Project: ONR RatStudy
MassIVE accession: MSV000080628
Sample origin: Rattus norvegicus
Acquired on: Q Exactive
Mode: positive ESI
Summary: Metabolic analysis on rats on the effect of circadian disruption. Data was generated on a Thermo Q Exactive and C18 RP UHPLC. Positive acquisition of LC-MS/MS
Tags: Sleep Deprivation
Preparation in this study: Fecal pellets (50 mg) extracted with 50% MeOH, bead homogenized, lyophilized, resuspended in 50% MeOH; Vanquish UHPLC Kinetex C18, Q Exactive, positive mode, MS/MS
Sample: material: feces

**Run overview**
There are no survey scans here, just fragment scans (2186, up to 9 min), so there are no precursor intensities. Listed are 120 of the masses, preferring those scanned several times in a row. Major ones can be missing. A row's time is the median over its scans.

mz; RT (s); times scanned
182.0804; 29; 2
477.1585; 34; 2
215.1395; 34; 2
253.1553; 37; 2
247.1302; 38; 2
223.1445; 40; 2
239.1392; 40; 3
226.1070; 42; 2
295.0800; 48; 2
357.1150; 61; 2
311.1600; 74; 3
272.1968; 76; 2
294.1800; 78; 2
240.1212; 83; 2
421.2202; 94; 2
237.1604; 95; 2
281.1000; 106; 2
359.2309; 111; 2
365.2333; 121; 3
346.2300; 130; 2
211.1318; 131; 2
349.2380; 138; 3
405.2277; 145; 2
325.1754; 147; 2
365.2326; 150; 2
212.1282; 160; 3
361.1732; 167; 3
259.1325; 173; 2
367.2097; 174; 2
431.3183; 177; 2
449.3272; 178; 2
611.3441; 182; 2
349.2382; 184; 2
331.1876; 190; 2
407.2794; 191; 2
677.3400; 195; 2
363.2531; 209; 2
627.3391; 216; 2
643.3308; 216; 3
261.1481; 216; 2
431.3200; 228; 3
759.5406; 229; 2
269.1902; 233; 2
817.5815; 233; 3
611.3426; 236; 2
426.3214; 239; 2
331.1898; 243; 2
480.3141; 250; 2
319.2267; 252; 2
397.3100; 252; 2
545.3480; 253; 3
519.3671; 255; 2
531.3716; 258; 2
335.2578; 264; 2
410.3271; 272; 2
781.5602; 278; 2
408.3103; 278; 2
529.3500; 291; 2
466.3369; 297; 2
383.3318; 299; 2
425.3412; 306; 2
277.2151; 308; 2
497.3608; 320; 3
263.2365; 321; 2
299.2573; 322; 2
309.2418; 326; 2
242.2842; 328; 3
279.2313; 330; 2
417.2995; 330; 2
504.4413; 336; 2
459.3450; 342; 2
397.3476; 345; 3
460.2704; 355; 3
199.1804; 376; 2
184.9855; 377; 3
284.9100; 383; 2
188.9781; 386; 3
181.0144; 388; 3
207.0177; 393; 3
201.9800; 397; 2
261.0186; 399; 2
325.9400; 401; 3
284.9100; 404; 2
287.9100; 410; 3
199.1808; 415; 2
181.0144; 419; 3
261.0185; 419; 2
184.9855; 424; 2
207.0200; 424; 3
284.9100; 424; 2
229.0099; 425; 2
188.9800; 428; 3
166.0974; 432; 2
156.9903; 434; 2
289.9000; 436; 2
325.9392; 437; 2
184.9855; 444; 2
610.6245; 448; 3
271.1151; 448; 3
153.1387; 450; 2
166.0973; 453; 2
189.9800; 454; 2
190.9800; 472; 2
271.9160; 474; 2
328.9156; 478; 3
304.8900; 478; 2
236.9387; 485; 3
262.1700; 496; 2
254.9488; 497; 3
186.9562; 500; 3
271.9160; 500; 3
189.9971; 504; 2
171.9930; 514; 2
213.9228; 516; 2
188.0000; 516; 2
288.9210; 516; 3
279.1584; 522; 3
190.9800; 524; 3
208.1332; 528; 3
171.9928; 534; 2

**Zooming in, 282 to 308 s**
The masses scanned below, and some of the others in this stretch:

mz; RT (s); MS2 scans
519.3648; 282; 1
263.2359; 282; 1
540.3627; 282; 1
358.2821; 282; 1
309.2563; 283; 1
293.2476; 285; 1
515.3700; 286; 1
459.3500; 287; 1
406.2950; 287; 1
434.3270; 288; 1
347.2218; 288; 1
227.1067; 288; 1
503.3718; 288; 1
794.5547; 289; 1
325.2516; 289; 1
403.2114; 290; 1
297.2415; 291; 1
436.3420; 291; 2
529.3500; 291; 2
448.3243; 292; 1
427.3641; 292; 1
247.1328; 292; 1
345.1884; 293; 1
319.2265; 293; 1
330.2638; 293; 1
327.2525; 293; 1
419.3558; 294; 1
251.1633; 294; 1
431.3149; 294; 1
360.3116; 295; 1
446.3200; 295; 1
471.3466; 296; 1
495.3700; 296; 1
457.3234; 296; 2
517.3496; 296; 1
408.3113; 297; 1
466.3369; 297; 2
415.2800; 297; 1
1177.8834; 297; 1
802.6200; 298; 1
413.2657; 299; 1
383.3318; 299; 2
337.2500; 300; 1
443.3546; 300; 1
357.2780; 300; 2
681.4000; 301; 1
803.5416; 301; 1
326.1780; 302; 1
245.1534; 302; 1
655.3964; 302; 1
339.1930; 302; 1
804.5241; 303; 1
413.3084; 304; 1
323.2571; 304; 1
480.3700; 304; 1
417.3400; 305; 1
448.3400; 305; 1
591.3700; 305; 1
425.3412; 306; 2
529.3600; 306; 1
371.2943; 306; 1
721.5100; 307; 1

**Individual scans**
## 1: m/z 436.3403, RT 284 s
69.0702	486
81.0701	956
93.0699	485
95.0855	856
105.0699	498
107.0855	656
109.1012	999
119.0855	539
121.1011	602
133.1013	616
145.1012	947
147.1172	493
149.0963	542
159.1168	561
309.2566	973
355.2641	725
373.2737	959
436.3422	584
Ion formula C26H46NO4+; adduct and structure open. Confidence 0.99. Likely class: Steroids and steroid derivatives.
Peak formulas, by exact mass: 69.0702 C5H9+; 81.0701 C6H9+; 93.0699 C7H9+; 95.0855 C7H11+; 105.0699 C8H9+; 107.0855 C8H11+; 109.1012 C8H13+; 119.0855 C9H11+; 133.1013 C10H13+; 145.1012 C11H13+; 147.1172 C11H15+; 149.0963 C10H13O+; 159.1168 C12H15+; 309.2566 C23H33+; 355.2641 C24H35O2+; 373.2737 C24H37O3+; 436.3422 precursor

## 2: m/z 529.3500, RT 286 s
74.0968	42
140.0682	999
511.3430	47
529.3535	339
Ion formula C30H50NaO6+; adduct and structure open. This scan alone may not settle the call. Some main peaks are unassigned, so the spectrum may be mixed.

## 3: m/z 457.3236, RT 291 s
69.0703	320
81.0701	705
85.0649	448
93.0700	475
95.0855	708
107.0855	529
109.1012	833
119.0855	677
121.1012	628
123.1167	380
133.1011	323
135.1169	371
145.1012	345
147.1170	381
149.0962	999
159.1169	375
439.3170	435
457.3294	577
Small ions: 159.1169 C12H15+, 147.1170 C11H15+, 145.1012 C11H13+, 135.1169 C10H15+, 133.1011 C10H13+, 123.1167 C9H15+, 119.0855 C9H11+, 109.1012 C8H13+, 107.0855 C8H11+, 95.0855 C7H11+, 93.0700 C7H9+, 81.0701 C6H9+, 69.0703 C5H9+. Tentative formulas, best first: C24H45N2O6+ 0.27. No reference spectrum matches.

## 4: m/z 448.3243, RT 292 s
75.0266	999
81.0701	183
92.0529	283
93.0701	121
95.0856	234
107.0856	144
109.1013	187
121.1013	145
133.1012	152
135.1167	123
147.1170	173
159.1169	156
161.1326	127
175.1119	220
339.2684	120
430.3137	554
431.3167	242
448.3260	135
Tentative composition C27H46NO2S+. Confidence 0.84.
Peak formulas, by exact mass: 75.0266 C3H7S+; 81.0701 C6H9+; 92.0529 C3H10NS+; 93.0701 C7H9+; 95.0856 C7H11+; 107.0856 C8H11+; 109.1013 C8H13+; 133.1012 C10H13+; 135.1167 C10H15+; 147.1170 C11H15+; 159.1169 C12H15+; 161.1326 C12H17+; 175.1119 C12H15O+; 339.2684 C24H35O+; 430.3137 C27H44NOS+ (loss of H2O); 448.3260 precursor

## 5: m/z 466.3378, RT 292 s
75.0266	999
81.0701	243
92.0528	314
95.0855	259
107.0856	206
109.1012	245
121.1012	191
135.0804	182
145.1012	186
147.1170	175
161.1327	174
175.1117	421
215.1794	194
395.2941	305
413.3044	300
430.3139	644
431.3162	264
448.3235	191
Tentatively CSCCNC(=O)CCC(C)C1CCC2C3CCC4CC(O)CCC4(C)C3CC(O)C12C or a related isomer (C27H47NO3S, [M+H]+). Confidence 0.51. Likely class: Steroids and steroid derivatives. This scan alone may not settle the call.
Peak formulas, by exact mass: 75.0266 C3H7S+; 81.0701 C6H9+; 92.0528 C3H10NS+; 95.0855 C7H11+; 107.0856 C8H11+; 109.1012 C8H13+; 135.0804 C9H11O+; 145.1012 C11H13+; 147.1170 C11H15+; 161.1327 C12H17+; 175.1117 C12H15O+; 215.1794 C16H23+; 430.3139 C27H44NOS+ (loss of 2 H2O); 448.3235 C27H46NO2S+ (loss of H2O)
Structure candidates for C27H47NO3S [M+H]+, most likely first: CSCCNC(=O)CCC(C)C1CCC2C3CCC4CC(O)CCC4(C)C3CC(O)C12C: 35%; CSCCNC(=O)CCC(C)C1CCC2C3C(O)CC4CC(O)CCC4(C)C3CCC12C: 15%; none of these: 50%

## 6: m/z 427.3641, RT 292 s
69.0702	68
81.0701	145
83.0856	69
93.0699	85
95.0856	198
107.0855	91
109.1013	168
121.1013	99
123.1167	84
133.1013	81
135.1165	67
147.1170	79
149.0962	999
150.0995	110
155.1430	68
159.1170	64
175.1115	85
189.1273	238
Small ions: 159.1170 C12H15+, 147.1170 C11H15+, 135.1165 C10H15+, 133.1013 C10H13+, 123.1167 C9H15+, 109.1013 C8H13+, 107.0855 C8H11+, 95.0856 C7H11+, 93.0699 C7H9+, 83.0856 C6H11+, 81.0701 C6H9+, 69.0702 C5H9+. Tentative formulas, best first: C23H47N4O3+ 0.21. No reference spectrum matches. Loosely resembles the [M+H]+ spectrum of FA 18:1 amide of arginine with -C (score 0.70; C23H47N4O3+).

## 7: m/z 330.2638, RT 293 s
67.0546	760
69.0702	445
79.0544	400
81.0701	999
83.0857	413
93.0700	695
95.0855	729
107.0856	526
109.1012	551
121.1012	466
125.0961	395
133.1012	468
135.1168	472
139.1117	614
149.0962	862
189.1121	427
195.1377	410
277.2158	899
Ion C18H36NO4+, likely [M+NH4]+ of C18H32O4; structure open. Confidence 0.97.
Peak formulas, by exact mass: 67.0546 C5H7+; 69.0702 C5H9+; 79.0544 C6H7+; 81.0701 C6H9+; 83.0857 C6H11+; 93.0700 C7H9+; 95.0855 C7H11+; 107.0856 C8H11+; 109.1012 C8H13+; 125.0961 C8H13O+; 133.1012 C10H13+; 135.1168 C10H15+; 139.1117 C9H15O+ (loss of C9H21NO3); 149.0962 C10H13O+; 189.1121 C9H17O4+ (loss of C9H19N); 277.2158 C18H29O2+ (loss of 2 H2O + NH3)

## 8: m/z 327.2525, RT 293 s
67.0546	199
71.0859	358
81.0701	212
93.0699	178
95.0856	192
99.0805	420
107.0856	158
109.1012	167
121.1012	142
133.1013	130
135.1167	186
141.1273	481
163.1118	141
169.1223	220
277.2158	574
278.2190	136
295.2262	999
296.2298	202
Ion C19H35O4+, likely [M+H]+ of C19H34O4; structure open. Confidence 0.98.
Peak formulas, by exact mass: 67.0546 C5H7+; 71.0859 C5H11+; 81.0701 C6H9+; 93.0699 C7H9+; 95.0856 C7H11+; 99.0805 C6H11O+; 107.0856 C8H11+; 109.1012 C8H13+; 133.1013 C10H13+; 135.1167 C10H15+ (loss of C9H20O4); 141.1273 C9H17O+ (loss of C10H18O3); 163.1118 C11H15O+; 169.1223 C10H17O2+ (loss of C9H18O2); 277.2158 C18H29O2+; 295.2262 C18H31O3+ (loss of CH4O)
Structure candidates for C19H34O4 [M+H]+, most likely first: CCCCCC(=O)CCCC(=O)CCCCCCCC(=O)OC (in silico): 12%; none of these: 88%

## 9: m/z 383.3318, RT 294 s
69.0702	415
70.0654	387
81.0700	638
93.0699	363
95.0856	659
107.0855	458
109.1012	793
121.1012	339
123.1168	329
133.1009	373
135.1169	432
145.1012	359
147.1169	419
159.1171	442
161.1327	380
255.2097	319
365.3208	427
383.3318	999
Formula only (level 4): ion C27H43O+; adduct uncertain.
Peak formulas, by exact mass: 69.0702 C5H9+; 81.0700 C6H9+; 93.0699 C7H9+; 95.0856 C7H11+; 107.0855 C8H11+; 109.1012 C8H13+; 123.1168 C9H15+; 133.1009 C10H13+; 135.1169 C10H15+; 145.1012 C11H13+; 147.1169 C11H15+; 159.1171 C12H15+; 161.1327 C12H17+; 255.2097 C19H27+ (loss of C8H16O); 365.3208 C27H41+ (loss of H2O); 383.3318 precursor

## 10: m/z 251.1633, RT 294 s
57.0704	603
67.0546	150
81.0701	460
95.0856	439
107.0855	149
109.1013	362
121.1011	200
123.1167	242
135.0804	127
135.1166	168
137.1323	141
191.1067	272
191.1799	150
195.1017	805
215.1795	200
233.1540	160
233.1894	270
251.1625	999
Ion C15H23O3+, likely [M+H]+ of C15H22O3; structure open. Confidence 0.95.
Peak formulas, by exact mass: 57.0704 C4H9+ (loss of C11H14O3); 67.0546 C5H7+ (loss of C10H16O3); 81.0701 C6H9+ (loss of C9H14O3); 95.0856 C7H11+ (loss of C8H12O3); 107.0855 C8H11+ (loss of C7H12O3); 109.1013 C8H13+ (loss of C7H10O3); 123.1167 C9H15+ (loss of C6H8O3); 135.0804 C9H11O+ (loss of C6H12O2); 135.1166 C10H15+ (loss of C5H8O3); 137.1323 C10H17+ (loss of C5H6O3); 191.1067 C12H15O2+ (loss of C3H8O); 195.1017 C11H15O3+ (loss of C4H8); 233.1540 C15H21O2+ (loss of H2O); 251.1625 precursor
Structure candidates for C15H22O3 [M+H]+, most likely first: 3,5-Di-Tert-Butyl-4-Hydroxybenzoic Acid, CC(C)(C)c1cc(C(=O)O)cc(C(C)(C)C)c1O: 15%; none of these: 85%

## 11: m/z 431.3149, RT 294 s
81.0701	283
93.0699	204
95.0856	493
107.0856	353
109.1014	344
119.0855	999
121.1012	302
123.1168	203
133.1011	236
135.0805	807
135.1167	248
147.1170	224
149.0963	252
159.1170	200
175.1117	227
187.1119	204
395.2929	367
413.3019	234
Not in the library, but it fragments like 9-acetyl-17-hydroxy-10,14-dimethyl-20-oxahexacyclo[11.9.0.0<2,10>.0<4,9>.0<14, 19>.0<19,21>]docosane (CC(=O)C12CCCCC1CC1C3CC4OC45CC(O)CCC5(C)C3CCC12C) offset by +44.0262 = +C2H4O. (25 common, 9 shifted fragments) Likely C27H42O4, observed as [M+H]+. The scaffold is a hypothesis.
Peak formulas, by exact mass: 81.0701 C6H9+; 93.0699 C7H9+; 95.0856 C7H11+; 107.0856 C8H11+; 109.1014 C8H13+; 119.0855 C9H11+; 133.1011 C10H13+; 135.0805 C9H11O+; 135.1167 C10H15+; 147.1170 C11H15+; 149.0963 C10H13O+; 159.1170 C12H15+; 175.1117 C12H15O+; 187.1119 C13H15O+; 395.2929 C27H39O2+ (loss of 2 H2O)

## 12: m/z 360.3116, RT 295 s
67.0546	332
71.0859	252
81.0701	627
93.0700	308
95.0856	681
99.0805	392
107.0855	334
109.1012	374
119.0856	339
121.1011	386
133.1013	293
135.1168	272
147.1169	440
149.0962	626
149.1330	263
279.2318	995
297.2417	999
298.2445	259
Ion C20H42NO4+, likely [M+NH4]+ of C20H38O4; structure open. Confidence 0.87.
Peak formulas, by exact mass: 67.0546 C5H7+; 71.0859 C5H11+; 81.0701 C6H9+; 93.0700 C7H9+; 95.0856 C7H11+; 99.0805 C6H11O+; 107.0855 C8H11+; 109.1012 C8H13+; 119.0856 C9H11+; 133.1013 C10H13+; 135.1168 C10H15+; 147.1169 C11H15+; 149.0962 C10H13O+; 149.1330 C11H17+; 279.2318 C18H31O2+; 297.2417 C18H33O3+

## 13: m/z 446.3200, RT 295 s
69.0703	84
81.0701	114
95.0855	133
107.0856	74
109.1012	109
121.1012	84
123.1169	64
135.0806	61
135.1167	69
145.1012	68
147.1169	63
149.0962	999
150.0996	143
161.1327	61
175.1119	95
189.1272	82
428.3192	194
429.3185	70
Small ions: 161.1327 C12H17+, 147.1169 C11H15+, 145.1012 C11H13+, 135.1167 C10H15+, 123.1169 C9H15+, 109.1012 C8H13+, 107.0856 C8H11+, 95.0855 C7H11+, 81.0701 C6H9+, 69.0703 C5H9+. Formula: undetermined. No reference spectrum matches.

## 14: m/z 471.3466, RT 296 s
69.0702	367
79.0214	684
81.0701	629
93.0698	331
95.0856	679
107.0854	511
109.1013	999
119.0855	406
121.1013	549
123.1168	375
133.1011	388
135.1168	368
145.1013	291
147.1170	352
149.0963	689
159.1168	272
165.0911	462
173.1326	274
Ion formula C30H47O4+; adduct and structure open. Confidence 1.00.
Peak formulas, by exact mass: 69.0702 C5H9+; 81.0701 C6H9+; 93.0698 C7H9+; 95.0856 C7H11+; 107.0854 C8H11+; 109.1013 C8H13+; 119.0855 C9H11+; 123.1168 C9H15+; 133.1011 C10H13+; 135.1168 C10H15+; 145.1013 C11H13+; 147.1170 C11H15+; 149.0963 C10H13O+; 159.1168 C12H15+; 165.0911 C10H13O2+; 173.1326 C13H17+
Structure candidates for C30H46O4 [M+H]+, most likely first: enoxolone, CC1(C(=O)O)CCC2(C)CCC3(C)C(=CC(=O)C4C5(C)CCC(O)C(C)(C)C5CCC43C)C2C1: 20%; 11-Keto-beta-boswellic acid, CC1CCC2(C)CCC3(C)C(=CC(=O)C4C5(C)CCC(O)C(C)(C(=O)O)C5CCC43C)C2C1C: 7%; none of these: 73%

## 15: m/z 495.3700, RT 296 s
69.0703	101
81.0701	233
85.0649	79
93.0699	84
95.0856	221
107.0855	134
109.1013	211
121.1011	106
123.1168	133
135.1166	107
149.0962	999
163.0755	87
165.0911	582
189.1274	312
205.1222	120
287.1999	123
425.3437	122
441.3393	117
Ion C29H51O6+, likely [M+H]+ of C29H50O6; structure open. Confidence 0.93. Likely class: Prenol lipids.
Peak formulas, by exact mass: 69.0703 C5H9+; 81.0701 C6H9+; 85.0649 C5H9O+; 93.0699 C7H9+; 95.0856 C7H11+; 107.0855 C8H11+; 109.1013 C8H13+; 123.1168 C9H15+; 135.1166 C10H15+; 149.0962 C10H13O+; 163.0755 C10H11O2+; 165.0911 C10H13O2+; 189.1274 C13H17O+; 205.1222 C13H17O2+; 441.3393 C29H45O3+ (loss of 3 H2O)

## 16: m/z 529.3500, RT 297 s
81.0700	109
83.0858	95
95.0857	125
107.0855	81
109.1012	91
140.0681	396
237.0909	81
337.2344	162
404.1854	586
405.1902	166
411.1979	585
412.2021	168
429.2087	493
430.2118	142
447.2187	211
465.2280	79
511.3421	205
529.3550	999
Precursor loses H2O to 511.3421. Small ions: 109.1012 C8H13+, 107.0855 C8H11+, 95.0857 C7H11+, 83.0858 C6H11+, 81.0700 C6H9+. Formula: undetermined. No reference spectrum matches.

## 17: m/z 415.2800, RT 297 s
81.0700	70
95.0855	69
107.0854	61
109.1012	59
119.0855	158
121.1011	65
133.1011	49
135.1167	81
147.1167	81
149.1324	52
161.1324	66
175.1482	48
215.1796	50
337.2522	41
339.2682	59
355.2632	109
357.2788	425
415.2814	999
Likely ChenoDeoxyCholic acid, CC(CCC(=O)O)C1CCC2C3C(O)CC4CC(O)CCC4(C)C3CCC12C or a close isomer (C24H40O4, [M+Na]+). Confidence 0.85. Likely class: Steroids and steroid derivatives.
Peak formulas, by exact mass: 81.0700 C6H9+; 95.0855 C7H11+; 107.0854 C8H11+; 109.1012 C8H13+; 119.0855 C9H11+; 133.1011 C10H13+; 135.1167 C10H15+; 147.1167 C11H15+; 149.1324 C11H17+; 161.1324 C12H17+; 175.1482 C13H19+; 215.1796 C16H23+; 415.2814 precursor

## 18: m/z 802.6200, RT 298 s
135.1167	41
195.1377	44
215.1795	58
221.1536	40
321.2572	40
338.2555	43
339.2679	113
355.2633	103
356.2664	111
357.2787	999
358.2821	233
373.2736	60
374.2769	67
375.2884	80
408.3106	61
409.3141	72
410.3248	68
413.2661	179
Elutes with scan 17, and the two masses fit one molecule, C24H40O4, as [M+Na]+ there and [2M+NH4]+ here. That would make the ion C48H84NO8+.
Peak formulas, by exact mass: 135.1167 C10H15+; 195.1377 C12H19O2+; 215.1795 C16H23+; 221.1536 C14H21O2+; 321.2572 C24H33+; 338.2555 C16H36NO6+; 339.2679 C24H35O+; 355.2633 C24H35O2+; 357.2787 C24H37O2+; 373.2736 C24H37O3+; 375.2884 C24H39O3+; 408.3106 C24H42NO4+; 409.3141 C21H45O7+; 410.3248 C24H44NO4+; 413.2661 C26H37O4+

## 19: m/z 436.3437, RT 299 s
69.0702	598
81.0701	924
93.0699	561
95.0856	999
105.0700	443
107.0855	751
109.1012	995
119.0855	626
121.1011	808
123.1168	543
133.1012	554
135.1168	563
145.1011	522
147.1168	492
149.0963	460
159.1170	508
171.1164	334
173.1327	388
Tentative formulas, best first: C26H46NO4+ 0.56. Top candidate: [M+H]+ of C26H45NO4. If C26H46NO4+: fragment formulas: 173.1327 C13H17+, 171.1164 C13H15+, 159.1170 C12H15+, 149.0963 C10H13O+, 147.1168 C11H15+, 145.1011 C11H13+, 135.1168 C10H15+, 133.1012 C10H13+, 123.1168 C9H15+, 119.0855 C9H11+, 109.1012 C8H13+, 107.0855 C8H11+, 105.0700 C8H9+, 95.0856 C7H11+, 93.0699 C7H9+, 81.0701 C6H9+, 69.0702 C5H9+. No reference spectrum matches.

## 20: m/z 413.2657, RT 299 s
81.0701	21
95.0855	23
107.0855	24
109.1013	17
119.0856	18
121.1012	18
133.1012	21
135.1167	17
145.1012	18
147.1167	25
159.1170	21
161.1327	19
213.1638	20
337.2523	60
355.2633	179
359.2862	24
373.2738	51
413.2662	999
Ion formula C24H38NaO4+; adduct and structure open. Confidence 1.00. Likely class: Steroids and steroid derivatives.
Peak formulas, by exact mass: 81.0701 C6H9+; 95.0855 C7H11+; 107.0855 C8H11+; 109.1013 C8H13+; 119.0856 C9H11+; 133.1012 C10H13+; 135.1167 C10H15+; 145.1012 C11H13+; 147.1167 C11H15+; 159.1170 C12H15+; 161.1327 C12H17+; 213.1638 C16H21+; 413.2662 precursor

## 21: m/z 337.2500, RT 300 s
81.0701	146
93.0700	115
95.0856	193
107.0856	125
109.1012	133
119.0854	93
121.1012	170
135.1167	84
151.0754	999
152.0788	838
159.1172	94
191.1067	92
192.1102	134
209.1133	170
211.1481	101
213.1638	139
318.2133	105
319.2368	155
Small ions: 159.1172 C12H15+, 135.1167 C10H15+, 119.0854 C9H11+, 109.1012 C8H13+, 107.0856 C8H11+, 95.0856 C7H11+, 93.0700 C7H9+, 81.0701 C6H9+. Formula: undetermined. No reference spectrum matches.

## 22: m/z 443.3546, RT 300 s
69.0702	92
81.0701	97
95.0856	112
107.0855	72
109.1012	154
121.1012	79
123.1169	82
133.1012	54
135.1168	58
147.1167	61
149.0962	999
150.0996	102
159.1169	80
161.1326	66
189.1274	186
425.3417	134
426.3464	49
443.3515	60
Ion formula C29H47O3+; adduct and structure open. Confidence 0.99.
Peak formulas, by exact mass: 69.0702 C5H9+; 81.0701 C6H9+; 95.0856 C7H11+; 107.0855 C8H11+; 109.1012 C8H13+; 123.1169 C9H15+; 133.1012 C10H13+; 135.1168 C10H15+; 147.1167 C11H15+; 149.0962 C10H13O+; 159.1169 C12H15+; 161.1326 C12H17+; 189.1274 C13H17O+; 425.3417 C29H45O2+ (loss of H2O); 443.3515 precursor

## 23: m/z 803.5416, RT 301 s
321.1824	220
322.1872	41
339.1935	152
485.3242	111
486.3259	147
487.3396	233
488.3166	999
Tentative composition C48H76NaO8+. This scan alone may not settle the call. Confidence 0.77.
Peak formulas, by exact mass: 321.1824 C20H26NaO2+; 488.3166 C29H44O6+•

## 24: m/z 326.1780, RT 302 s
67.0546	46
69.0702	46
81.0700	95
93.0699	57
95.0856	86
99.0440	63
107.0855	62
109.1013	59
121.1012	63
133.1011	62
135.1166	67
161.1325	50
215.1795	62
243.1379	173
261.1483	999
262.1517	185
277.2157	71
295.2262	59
Small ions: 135.1166 C10H15+, 133.1011 C10H13+, 109.1013 C8H13+, 107.0855 C8H11+, 95.0856 C7H11+, 93.0699 C7H9+, 81.0700 C6H9+. Tentative formulas, best first: C17H28NO3S+ 0.49. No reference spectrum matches.

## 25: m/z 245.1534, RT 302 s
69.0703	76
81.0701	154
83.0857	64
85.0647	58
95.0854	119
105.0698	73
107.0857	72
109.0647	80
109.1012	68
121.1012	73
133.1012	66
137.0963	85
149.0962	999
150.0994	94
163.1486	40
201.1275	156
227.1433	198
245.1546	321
Ion formula C16H21O2+; adduct and structure open. Confidence 1.00.
Peak formulas, by exact mass: 69.0703 C5H9+ (loss of C11H12O2); 81.0701 C6H9+ (loss of C10H12O2); 83.0857 C6H11+ (loss of C10H10O2); 85.0647 C5H9O+ (loss of C11H12O); 95.0854 C7H11+ (loss of C9H10O2); 105.0698 C8H9+ (loss of C8H12O2); 107.0857 C8H11+ (loss of C8H10O2); 109.0647 C7H9O+ (loss of C9H12O); 109.1012 C8H13+ (loss of C8H8O2); 133.1012 C10H13+ (loss of C6H8O2); 137.0963 C9H13O+ (loss of C7H8O); 149.0962 C10H13O+ (loss of C6H8O); 163.1486 C12H19+ (loss of C4H2O2); 201.1275 C14H17O+ (loss of C2H4O); 227.1433 C16H19O+ (loss of H2O); 245.1546 precursor

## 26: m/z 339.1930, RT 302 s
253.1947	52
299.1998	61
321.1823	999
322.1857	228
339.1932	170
Ion C20H28NaO3+, likely [M+Na]+ of C20H28O3; structure open. Confidence 0.92.
Peak formulas, by exact mass: 253.1947 C19H25+ (loss of CH3NaO3); 321.1823 C20H26NaO2+ (loss of H2O); 339.1932 precursor
Structure candidates for C20H28O3 [M+Na]+, most likely first: CC(C)(O)c1ccc2c(c1)CCC1C(C)(C(=O)O)CCCC21C: 47%; CC(C)c1ccc2c(c1)C(O)CC1C(C)(C(=O)O)CCCC21C: 10%; none of these: 43%

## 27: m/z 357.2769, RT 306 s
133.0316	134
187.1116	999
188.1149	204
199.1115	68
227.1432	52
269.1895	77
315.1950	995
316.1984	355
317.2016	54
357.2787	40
Tentative composition C24H37O2+. Some main peaks are unassigned, so the spectrum may be mixed.

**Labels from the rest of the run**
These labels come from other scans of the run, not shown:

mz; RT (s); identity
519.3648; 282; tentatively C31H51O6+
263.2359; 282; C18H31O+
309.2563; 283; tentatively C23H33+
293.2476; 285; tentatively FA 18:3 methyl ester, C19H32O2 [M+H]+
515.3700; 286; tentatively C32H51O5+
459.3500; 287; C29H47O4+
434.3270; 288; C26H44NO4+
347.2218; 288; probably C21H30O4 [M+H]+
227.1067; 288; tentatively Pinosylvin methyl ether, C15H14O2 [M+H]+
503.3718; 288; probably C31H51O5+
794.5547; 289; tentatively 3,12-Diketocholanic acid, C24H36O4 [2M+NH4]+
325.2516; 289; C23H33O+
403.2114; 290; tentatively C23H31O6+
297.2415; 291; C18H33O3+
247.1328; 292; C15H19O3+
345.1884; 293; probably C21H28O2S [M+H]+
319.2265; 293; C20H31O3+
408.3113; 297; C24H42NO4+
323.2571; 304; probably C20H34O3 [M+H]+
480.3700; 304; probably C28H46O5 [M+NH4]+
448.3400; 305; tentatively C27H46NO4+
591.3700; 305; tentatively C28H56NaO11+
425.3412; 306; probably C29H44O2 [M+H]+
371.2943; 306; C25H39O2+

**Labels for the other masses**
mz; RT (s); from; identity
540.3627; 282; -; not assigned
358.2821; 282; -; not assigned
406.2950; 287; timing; probably [M+NH4]+ of the molecule that gives 794.5547 (tentatively 3,12-Diketocholanic acid)
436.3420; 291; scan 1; C26H46NO4+
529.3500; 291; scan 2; probably C30H50NaO6+ (the spectrum may be mixed)
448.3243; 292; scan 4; tentatively C27H46NO2S+
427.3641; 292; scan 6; not assigned
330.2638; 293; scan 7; probably C18H32O4 [M+NH4]+
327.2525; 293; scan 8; probably C19H34O4 [M+H]+
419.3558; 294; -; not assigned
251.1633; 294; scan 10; probably C15H22O3 [M+H]+
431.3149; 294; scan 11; probably C27H42O4 [M+H]+
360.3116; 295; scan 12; probably C20H38O4 [M+NH4]+
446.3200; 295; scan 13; not assigned
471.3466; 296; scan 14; C30H47O4+
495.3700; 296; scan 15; probably C29H50O6 [M+H]+
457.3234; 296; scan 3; not assigned
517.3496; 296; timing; probably [M+Na]+ of the molecule that gives 495.3700 (C29H50O6)
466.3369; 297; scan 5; tentatively CSCCNC(=O)CCC(C)C1CCC2C3CCC4CC(O)CCC4(C)C3CC(O)C12C or an isomer, C27H47NO3S [M+H]+
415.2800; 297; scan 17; likely ChenoDeoxyCholic acid or an isomer, C24H40O4 [M+Na]+
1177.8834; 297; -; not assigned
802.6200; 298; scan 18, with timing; probably [2M+NH4]+ of the molecule that gives 415.2800 (likely ChenoDeoxyCholic acid or an isomer)
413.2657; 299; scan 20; C24H38NaO4+
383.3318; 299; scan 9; C27H43O+
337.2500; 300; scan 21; not assigned
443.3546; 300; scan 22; C29H47O3+
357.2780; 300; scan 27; tentatively C24H37O2+ (the spectrum may be mixed)
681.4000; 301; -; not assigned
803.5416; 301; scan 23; tentatively C48H76NaO8+
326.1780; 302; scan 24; not assigned
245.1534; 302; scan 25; C16H21O2+
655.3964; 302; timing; probably [2M+Na]+ of the molecule that gives 339.1930 (C20H28O3)
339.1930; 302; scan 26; probably C20H28O3 [M+Na]+
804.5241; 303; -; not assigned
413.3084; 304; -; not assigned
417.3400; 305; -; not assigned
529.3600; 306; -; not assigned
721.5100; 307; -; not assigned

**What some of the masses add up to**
- At 289 s, 2 masses probably come from one molecule, tentatively 3,12-Diketocholanic acid (C24H36O4): 794.5547 [2M+NH4]+ and 406.2950 [M+NH4]+.
- At 296 s, 2 masses probably come from one molecule, C29H50O6: 495.3700 [M+H]+ and 517.3496 [M+Na]+.
- At 297 s, 2 masses probably come from one molecule, likely ChenoDeoxyCholic acid or an isomer (C24H40O4): 415.2800 [M+Na]+ and 802.6200 [2M+NH4]+.
- At 302 s, 2 masses probably come from one molecule, C20H28O3: 339.1930 [M+Na]+ and 655.3964 [2M+Na]+.